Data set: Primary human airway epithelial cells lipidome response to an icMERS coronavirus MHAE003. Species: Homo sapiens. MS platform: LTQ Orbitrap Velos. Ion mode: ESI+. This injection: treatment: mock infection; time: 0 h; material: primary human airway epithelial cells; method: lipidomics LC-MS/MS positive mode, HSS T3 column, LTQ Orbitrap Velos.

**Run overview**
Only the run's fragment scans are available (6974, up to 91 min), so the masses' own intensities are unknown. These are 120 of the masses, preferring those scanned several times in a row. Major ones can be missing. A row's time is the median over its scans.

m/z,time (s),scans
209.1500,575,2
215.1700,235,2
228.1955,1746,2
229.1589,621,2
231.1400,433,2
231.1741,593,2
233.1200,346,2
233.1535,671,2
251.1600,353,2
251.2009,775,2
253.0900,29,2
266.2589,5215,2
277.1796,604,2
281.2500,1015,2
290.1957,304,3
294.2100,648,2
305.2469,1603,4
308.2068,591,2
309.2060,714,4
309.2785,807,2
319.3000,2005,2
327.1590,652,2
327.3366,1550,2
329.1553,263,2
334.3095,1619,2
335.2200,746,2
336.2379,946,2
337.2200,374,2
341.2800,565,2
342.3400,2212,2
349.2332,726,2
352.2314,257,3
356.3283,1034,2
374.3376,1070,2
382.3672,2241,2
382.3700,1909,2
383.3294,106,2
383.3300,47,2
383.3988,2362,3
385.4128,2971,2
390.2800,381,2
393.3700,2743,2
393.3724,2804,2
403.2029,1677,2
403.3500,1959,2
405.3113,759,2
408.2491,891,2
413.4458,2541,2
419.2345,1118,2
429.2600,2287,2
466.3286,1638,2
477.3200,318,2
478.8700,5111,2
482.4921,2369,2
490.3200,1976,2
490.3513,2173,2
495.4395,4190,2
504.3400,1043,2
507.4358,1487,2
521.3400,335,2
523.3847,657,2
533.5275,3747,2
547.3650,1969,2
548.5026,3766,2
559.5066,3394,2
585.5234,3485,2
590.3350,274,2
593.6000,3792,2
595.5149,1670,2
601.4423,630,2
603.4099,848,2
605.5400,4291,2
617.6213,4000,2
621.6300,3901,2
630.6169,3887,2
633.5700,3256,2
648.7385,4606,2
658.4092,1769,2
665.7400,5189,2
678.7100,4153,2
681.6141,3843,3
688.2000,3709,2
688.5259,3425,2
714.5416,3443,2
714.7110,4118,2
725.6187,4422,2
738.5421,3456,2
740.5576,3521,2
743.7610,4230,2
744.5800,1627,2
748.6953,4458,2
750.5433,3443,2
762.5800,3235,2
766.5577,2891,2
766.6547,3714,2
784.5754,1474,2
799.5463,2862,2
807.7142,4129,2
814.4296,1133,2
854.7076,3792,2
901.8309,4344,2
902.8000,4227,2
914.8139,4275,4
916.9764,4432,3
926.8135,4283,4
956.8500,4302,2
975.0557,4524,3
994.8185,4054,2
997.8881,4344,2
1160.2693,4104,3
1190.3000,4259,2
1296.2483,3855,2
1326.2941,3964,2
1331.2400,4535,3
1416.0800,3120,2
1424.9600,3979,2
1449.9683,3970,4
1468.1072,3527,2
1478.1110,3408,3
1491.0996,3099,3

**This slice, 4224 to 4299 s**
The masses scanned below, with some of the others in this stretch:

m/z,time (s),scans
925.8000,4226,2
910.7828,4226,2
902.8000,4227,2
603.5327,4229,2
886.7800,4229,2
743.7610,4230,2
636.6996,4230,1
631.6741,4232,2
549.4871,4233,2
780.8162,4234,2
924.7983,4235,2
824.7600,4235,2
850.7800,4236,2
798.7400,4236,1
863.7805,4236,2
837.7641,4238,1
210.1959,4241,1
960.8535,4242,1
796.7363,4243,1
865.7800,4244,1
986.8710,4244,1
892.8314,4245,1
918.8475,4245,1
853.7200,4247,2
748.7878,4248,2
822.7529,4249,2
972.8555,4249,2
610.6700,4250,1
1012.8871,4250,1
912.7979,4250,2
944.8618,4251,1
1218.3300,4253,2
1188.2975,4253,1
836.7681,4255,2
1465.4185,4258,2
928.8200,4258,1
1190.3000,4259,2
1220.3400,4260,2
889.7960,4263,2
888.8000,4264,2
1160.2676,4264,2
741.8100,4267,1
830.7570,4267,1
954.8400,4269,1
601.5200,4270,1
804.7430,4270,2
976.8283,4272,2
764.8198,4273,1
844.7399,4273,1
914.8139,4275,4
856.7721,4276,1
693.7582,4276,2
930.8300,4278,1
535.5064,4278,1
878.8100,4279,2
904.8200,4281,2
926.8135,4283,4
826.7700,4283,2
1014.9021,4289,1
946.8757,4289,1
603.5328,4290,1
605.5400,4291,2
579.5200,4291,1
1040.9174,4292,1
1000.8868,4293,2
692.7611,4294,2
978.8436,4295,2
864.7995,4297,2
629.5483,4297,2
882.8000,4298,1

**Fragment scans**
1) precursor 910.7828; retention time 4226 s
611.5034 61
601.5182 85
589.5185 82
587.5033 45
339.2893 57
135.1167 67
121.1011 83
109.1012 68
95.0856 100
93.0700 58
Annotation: [M+NH4]+ of TG 55:6, C58H100O6 (rule-based lipid annotation). Only the total of carbons and double bonds is known.
Peak formulas, by exact mass: 93.0700: C7H9+; 95.0856: C7H11+; 109.1012: C8H13+; 121.1011: C9H13+; 135.1167: C10H15+; 339.2893: C21H39O3+; 587.5033: C38H67O4+; 589.5185: C38H69O4+; 601.5182: C39H69O4+; 611.5034: C40H67O4+

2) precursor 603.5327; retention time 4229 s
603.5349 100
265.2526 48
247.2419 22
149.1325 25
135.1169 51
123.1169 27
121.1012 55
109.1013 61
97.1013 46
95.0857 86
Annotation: The ion is C39H71O4+. (p = 1.00). Likely class: Glycerolipids.
Peak formulas, by exact mass: 95.0857: C7H11+; 97.1013: C7H13+; 109.1013: C8H13+; 121.1012: C9H13+; 123.1169: C9H15+; 135.1169: C10H15+; 149.1325: C11H17+; 247.2419: C18H31+; 265.2526: C18H33O+; 603.5349: precursor

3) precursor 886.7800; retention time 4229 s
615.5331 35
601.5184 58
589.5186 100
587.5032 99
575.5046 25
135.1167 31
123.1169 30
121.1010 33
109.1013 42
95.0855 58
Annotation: Level 3: TG 53:4 | C56H100O6 | [M+NH4]+. Sum composition; the individual chains are not resolved.
Peak formulas, by exact mass: 95.0855: C7H11+; 109.1013: C8H13+; 121.1010: C9H13+; 123.1169: C9H15+; 135.1167: C10H15+; 575.5046: C37H67O4+; 587.5032: C38H67O4+; 589.5186: C38H69O4+; 601.5184: C39H69O4+; 615.5331: C40H71O4+

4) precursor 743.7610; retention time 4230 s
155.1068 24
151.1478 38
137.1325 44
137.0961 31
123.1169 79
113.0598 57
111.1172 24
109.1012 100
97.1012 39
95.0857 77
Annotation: Formula only (level 4): C51H98O2, [M+H]+.
Peak formulas, by exact mass: 95.0857: C7H11+; 97.1012: C7H13+; 109.1012: C8H13+; 111.1172: C8H15+; 113.0598: C6H9O2+; 123.1169: C9H15+; 137.0961: C9H13O+; 137.1325: C10H17+; 151.1478: C11H19+; 155.1068: C9H15O2+

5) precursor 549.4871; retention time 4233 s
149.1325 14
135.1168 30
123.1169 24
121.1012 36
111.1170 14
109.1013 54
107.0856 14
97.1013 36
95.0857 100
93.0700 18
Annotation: C35H65O4+; most likely C35H66O5 as [M+H-H2O]+. No structure assigned. (p = 0.91). Likely class: Glycerolipids.
Peak formulas, by exact mass: 93.0700: C7H9+; 95.0857: C7H11+; 97.1013: C7H13+; 107.0856: C8H11+; 109.1013: C8H13+; 111.1170: C8H15+; 121.1012: C9H13+; 123.1169: C9H15+; 135.1168: C10H15+; 149.1325: C11H17+

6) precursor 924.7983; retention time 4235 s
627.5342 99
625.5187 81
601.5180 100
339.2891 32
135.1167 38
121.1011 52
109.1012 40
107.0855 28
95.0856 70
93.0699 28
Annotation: Level 3: TG 56:6 | C59H102O6 | [M+NH4]+. Sum composition; the individual chains are not resolved.
Peak formulas, by exact mass: 93.0699: C7H9+; 95.0856: C7H11+; 107.0855: C8H11+; 109.1012: C8H13+; 121.1011: C9H13+; 135.1167: C10H15+; 339.2891: C21H39O3+; 601.5180: C39H69O4+; 625.5187: C41H69O4+; 627.5342: C41H71O4+

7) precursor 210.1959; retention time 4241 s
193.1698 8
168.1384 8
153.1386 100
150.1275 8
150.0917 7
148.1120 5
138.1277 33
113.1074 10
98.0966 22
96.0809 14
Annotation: C12H24N3+; most likely C12H23N3 as [M+H]+. No structure assigned. (p = 0.85).
Peak formulas, by exact mass: 96.0809: C6H10N+; 98.0966: C6H12N+; 113.1074: C6H13N2+ loss of C6H11N; 138.1277: C9H16N+ loss of C3H8N2; 150.1275: C10H16N+ loss of C2H8N2; 153.1386: C9H17N2+ loss of C3H7N; 193.1698: C12H21N2+ loss of NH3

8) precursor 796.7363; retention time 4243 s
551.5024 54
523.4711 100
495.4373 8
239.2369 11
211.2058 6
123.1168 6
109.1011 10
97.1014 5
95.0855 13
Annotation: Lipid: TG 46:0 (C49H94O6, [M+NH4]+). Only the total of carbons and double bonds is known.
Peak formulas, by exact mass: 95.0855: C7H11+; 97.1014: C7H13+; 109.1011: C8H13+; 123.1168: C9H15+; 211.2058: C14H27O+; 239.2369: C16H31O+; 523.4711: C33H63O4+; 551.5024: C35H67O4+

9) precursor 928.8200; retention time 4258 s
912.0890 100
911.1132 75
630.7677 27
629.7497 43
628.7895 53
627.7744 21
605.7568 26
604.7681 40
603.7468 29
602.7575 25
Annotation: Ion formula probably C59H108NO6+. The selected precursor is its M+2 isotope peak.

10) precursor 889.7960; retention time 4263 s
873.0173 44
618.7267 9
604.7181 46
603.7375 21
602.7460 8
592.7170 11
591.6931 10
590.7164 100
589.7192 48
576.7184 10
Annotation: Ion formula probably C55H105N2O6+. Another ion of the same compound would help confirm this.

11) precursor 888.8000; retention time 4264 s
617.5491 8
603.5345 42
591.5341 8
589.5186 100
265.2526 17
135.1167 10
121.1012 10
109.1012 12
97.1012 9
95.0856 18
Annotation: [M+NH4]+ of TG 53:3, C56H102O6 (rule-based lipid annotation). Only the total of carbons and double bonds is known.
Peak formulas, by exact mass: 95.0856: C7H11+; 97.1012: C7H13+; 109.1012: C8H13+; 121.1012: C9H13+; 135.1167: C10H15+; 265.2526: C18H33O+; 589.5186: C38H69O4+; 591.5341: C38H71O4+; 603.5345: C39H71O4+; 617.5491: C40H73O4+

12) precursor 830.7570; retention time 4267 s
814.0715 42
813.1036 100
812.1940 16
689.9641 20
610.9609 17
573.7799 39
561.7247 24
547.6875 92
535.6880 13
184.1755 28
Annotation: Ion formula probably C53H100NO5+. A better scan would help confirm this.

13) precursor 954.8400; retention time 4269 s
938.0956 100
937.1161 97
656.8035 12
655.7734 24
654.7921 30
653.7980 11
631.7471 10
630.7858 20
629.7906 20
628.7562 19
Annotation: Ion formula probably C61H110NO6+. The selected precursor is its M+2 isotope peak.

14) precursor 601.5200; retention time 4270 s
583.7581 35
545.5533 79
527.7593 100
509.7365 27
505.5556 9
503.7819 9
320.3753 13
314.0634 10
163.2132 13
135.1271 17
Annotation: Reads as inorganic or metal-containing ion. (p = 0.65)

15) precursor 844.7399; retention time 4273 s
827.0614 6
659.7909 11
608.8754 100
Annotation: Ion formula probably C53H98NO6+. A better scan would help confirm this. Some main peaks are unassigned, so the spectrum may be mixed.

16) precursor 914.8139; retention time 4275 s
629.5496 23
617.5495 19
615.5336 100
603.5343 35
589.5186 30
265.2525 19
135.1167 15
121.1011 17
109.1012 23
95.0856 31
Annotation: Lipid: TG 55:4 (C58H104O6, [M+NH4]+).
Peak formulas, by exact mass: 95.0856: C7H11+; 109.1012: C8H13+; 121.1011: C9H13+; 135.1167: C10H15+; 265.2525: C18H33O+; 589.5186: C38H69O4+; 603.5343: C39H71O4+; 615.5336: C40H71O4+; 617.5495: C40H73O4+; 629.5496: C41H73O4+

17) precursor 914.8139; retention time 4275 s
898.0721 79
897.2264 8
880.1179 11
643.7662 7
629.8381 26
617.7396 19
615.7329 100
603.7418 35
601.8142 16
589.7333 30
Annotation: Ion formula probably C58H108NO6+.

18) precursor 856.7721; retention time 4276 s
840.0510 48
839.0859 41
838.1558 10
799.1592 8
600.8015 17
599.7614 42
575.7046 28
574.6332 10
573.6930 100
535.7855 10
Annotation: Ion formula probably C55H102NO5+. A better scan would help confirm this.

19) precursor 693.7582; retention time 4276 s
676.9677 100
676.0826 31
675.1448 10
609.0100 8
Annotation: Reads as inorganic or metal-containing ion. (p = 0.65)

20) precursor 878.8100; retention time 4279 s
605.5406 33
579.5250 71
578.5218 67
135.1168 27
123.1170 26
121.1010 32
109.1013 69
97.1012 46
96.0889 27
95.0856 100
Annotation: The ion is best explained as C55H108NO6+.
Peak formulas, by exact mass: 95.0856: C7H11+; 97.1012: C7H13+; 109.1013: C8H13+; 121.1010: C9H13+; 123.1170: C9H15+; 135.1168: C10H15+; 605.5406: C38H71NO4+•

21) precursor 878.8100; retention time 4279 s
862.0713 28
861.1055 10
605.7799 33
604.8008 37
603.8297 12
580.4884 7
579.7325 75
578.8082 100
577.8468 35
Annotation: Ion formula probably C55H106NO6+. The selected precursor is its M+2 isotope peak.

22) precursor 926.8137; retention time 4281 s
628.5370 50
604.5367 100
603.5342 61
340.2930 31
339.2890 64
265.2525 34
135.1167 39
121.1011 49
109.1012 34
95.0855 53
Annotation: Level 3: TG 56:5 | C59H104O6 | [M+NH4]+.
Peak formulas, by exact mass: 95.0855: C7H11+; 109.1012: C8H13+; 121.1011: C9H13+; 135.1167: C10H15+; 265.2525: C18H33O+; 339.2890: C21H39O3+; 603.5342: C39H71O4+

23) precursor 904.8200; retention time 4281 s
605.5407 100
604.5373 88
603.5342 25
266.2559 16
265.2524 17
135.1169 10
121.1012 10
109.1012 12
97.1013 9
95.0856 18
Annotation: Small ions: 135.1169 C10H15+, 121.1012 C9H13+, 109.1012 C8H13+, 97.1013 C7H13+, 95.0856 C7H11+.

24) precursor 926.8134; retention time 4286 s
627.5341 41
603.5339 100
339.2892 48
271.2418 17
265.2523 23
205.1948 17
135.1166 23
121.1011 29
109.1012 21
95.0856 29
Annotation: Level 3: TG 56:5 | C59H104O6 | [M+NH4]+. Sum composition; the individual chains are not resolved.
Peak formulas, by exact mass: 95.0856: C7H11+; 109.1012: C8H13+; 121.1011: C9H13+; 135.1166: C10H15+; 205.1948: C15H25+; 265.2523: C18H33O+; 271.2418: C20H31+; 339.2892: C21H39O3+; 603.5339: C39H71O4+; 627.5341: C41H71O4+

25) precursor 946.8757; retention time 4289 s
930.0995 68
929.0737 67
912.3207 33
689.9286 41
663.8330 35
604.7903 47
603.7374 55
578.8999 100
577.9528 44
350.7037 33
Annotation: Ion formula probably C60H116NO6+.

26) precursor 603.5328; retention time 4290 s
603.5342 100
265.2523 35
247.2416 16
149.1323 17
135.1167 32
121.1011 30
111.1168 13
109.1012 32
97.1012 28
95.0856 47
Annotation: C39H71O4+; most likely C39H72O5 as [M+H-H2O]+. No structure assigned. (p = 0.96). Likely class: Glycerolipids.
Peak formulas, by exact mass: 95.0856: C7H11+; 97.1012: C7H13+; 109.1012: C8H13+; 111.1168: C8H15+; 121.1011: C9H13+; 135.1167: C10H15+; 149.1323: C11H17+; 247.2416: C18H31+; 265.2523: C18H33O+; 603.5342: precursor

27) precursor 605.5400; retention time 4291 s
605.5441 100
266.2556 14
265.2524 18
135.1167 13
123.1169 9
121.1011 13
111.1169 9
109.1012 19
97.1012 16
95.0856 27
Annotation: Ion formula probably C39H71O4+.

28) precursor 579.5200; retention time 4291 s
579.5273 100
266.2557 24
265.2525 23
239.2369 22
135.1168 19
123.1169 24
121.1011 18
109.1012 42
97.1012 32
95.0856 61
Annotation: Small ions: 135.1168 C10H15+, 123.1169 C9H15+, 121.1011 C9H13+, 109.1012 C8H13+, 97.1012 C7H13+, 95.0856 C7H11+.

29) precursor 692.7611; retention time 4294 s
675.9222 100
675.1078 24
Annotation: Reads as inorganic or metal-containing ion. A better scan would help confirm this. (p = 0.74)

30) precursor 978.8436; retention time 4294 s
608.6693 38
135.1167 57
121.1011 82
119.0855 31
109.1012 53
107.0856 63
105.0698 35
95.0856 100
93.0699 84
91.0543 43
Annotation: Ion formula probably C63H112NO6+. (p = 0.65). Likely class: Glycerolipids.
Peak formulas, by exact mass: 91.0543: C7H7+; 93.0699: C7H9+; 95.0856: C7H11+; 105.0698: C8H9+; 107.0856: C8H11+; 109.1012: C8H13+; 119.0855: C9H11+; 121.1011: C9H13+; 135.1167: C10H15+; 608.6693: C41H86NO+

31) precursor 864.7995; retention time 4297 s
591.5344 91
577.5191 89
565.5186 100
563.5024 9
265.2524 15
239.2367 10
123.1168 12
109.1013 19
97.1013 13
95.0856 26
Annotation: Level 3: TG 51:1 | C54H102O6 | [M+NH4]+. Only the total of carbons and double bonds is known.
Peak formulas, by exact mass: 95.0856: C7H11+; 97.1013: C7H13+; 109.1013: C8H13+; 123.1168: C9H15+; 239.2367: C16H31O+; 265.2524: C18H33O+; 563.5024: C36H67O4+; 565.5186: C36H69O4+; 577.5191: C37H69O4+; 591.5344: C38H71O4+

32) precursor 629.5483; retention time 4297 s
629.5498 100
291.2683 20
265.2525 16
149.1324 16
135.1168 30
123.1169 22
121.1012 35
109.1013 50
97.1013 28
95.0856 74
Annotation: Ion formula probably C41H73O4+.
Peak formulas, by exact mass: 95.0856: C7H11+; 97.1013: C7H13+; 109.1013: C8H13+; 121.1012: C9H13+; 123.1169: C9H15+; 135.1168: C10H15+; 149.1324: C11H17+; 265.2525: C18H33O+; 291.2683: C20H35O+; 629.5498: precursor

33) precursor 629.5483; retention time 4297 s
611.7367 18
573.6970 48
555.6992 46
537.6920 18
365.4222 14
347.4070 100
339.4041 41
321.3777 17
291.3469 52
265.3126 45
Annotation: The ion is C41H73O4+. A better scan would help confirm this.

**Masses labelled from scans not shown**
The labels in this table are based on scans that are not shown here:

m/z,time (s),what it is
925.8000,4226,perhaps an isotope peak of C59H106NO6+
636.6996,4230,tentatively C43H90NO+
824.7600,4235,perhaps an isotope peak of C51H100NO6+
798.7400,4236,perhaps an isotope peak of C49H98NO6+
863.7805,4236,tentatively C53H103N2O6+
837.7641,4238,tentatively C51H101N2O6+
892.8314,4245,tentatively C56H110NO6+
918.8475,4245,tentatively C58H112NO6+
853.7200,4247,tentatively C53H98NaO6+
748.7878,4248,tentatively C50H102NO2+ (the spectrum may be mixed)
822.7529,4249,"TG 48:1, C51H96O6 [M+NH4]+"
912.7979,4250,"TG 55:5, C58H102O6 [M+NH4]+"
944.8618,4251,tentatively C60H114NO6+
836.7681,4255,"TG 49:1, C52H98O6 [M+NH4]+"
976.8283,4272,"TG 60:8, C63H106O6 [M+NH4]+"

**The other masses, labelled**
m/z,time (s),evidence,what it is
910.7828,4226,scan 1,"TG 55:6, C58H100O6 [M+NH4]+"
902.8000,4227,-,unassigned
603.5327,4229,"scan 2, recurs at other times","C39H71O4+ (perhaps background, or a peak's tail)"
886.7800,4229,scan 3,"TG 53:4, C56H100O6 [M+NH4]+"
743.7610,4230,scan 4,probably C51H98O2 [M+H]+
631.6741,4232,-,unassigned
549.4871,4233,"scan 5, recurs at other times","probably C35H66O5 [M+H-H2O]+ (perhaps background, or a peak's tail)"
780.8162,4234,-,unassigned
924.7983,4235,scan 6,"TG 56:6, C59H102O6 [M+NH4]+"
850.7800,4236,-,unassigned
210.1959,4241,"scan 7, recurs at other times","probably C12H23N3 [M+H]+ (perhaps background, or a peak's tail)"
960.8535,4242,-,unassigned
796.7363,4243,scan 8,"TG 46:0, C49H94O6 [M+NH4]+"
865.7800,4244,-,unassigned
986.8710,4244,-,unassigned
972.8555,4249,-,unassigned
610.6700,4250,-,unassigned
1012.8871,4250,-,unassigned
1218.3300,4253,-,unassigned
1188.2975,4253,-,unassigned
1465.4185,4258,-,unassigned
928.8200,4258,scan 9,perhaps an isotope peak of C59H108NO6+
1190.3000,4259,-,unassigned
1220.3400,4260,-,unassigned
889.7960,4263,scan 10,tentatively C55H105N2O6+
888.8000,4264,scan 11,"TG 53:3, C56H102O6 [M+NH4]+"
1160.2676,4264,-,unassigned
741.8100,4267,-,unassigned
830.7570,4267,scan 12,tentatively C53H100NO5+
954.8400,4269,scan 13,perhaps an isotope peak of C61H110NO6+
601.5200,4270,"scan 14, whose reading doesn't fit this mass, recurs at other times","unassigned (perhaps background, or a peak's tail)"
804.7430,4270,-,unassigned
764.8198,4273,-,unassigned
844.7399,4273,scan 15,tentatively C53H98NO6+ (the spectrum may be mixed)
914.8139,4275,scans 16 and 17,"TG 55:4, C58H104O6 [M+NH4]+"
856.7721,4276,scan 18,tentatively C55H102NO5+
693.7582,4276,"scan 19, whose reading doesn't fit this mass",unassigned
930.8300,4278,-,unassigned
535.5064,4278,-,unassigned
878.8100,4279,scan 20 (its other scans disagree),C55H108NO6+
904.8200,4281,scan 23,unassigned
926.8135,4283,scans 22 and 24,"TG 56:5, C59H104O6 [M+NH4]+"
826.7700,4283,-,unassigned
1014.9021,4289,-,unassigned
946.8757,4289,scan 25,tentatively C60H116NO6+
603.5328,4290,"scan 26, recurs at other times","probably C39H72O5 [M+H-H2O]+ (perhaps background, or a peak's tail)"
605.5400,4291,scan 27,perhaps an isotope peak of C39H71O4+
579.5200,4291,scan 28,unassigned
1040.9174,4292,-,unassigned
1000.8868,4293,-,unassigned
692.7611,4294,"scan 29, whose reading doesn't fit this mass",unassigned
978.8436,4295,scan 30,tentatively C63H112NO6+
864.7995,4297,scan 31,"TG 51:1, C54H102O6 [M+NH4]+"
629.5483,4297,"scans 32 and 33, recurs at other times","tentatively C41H73O4+ (perhaps background, or a peak's tail)"
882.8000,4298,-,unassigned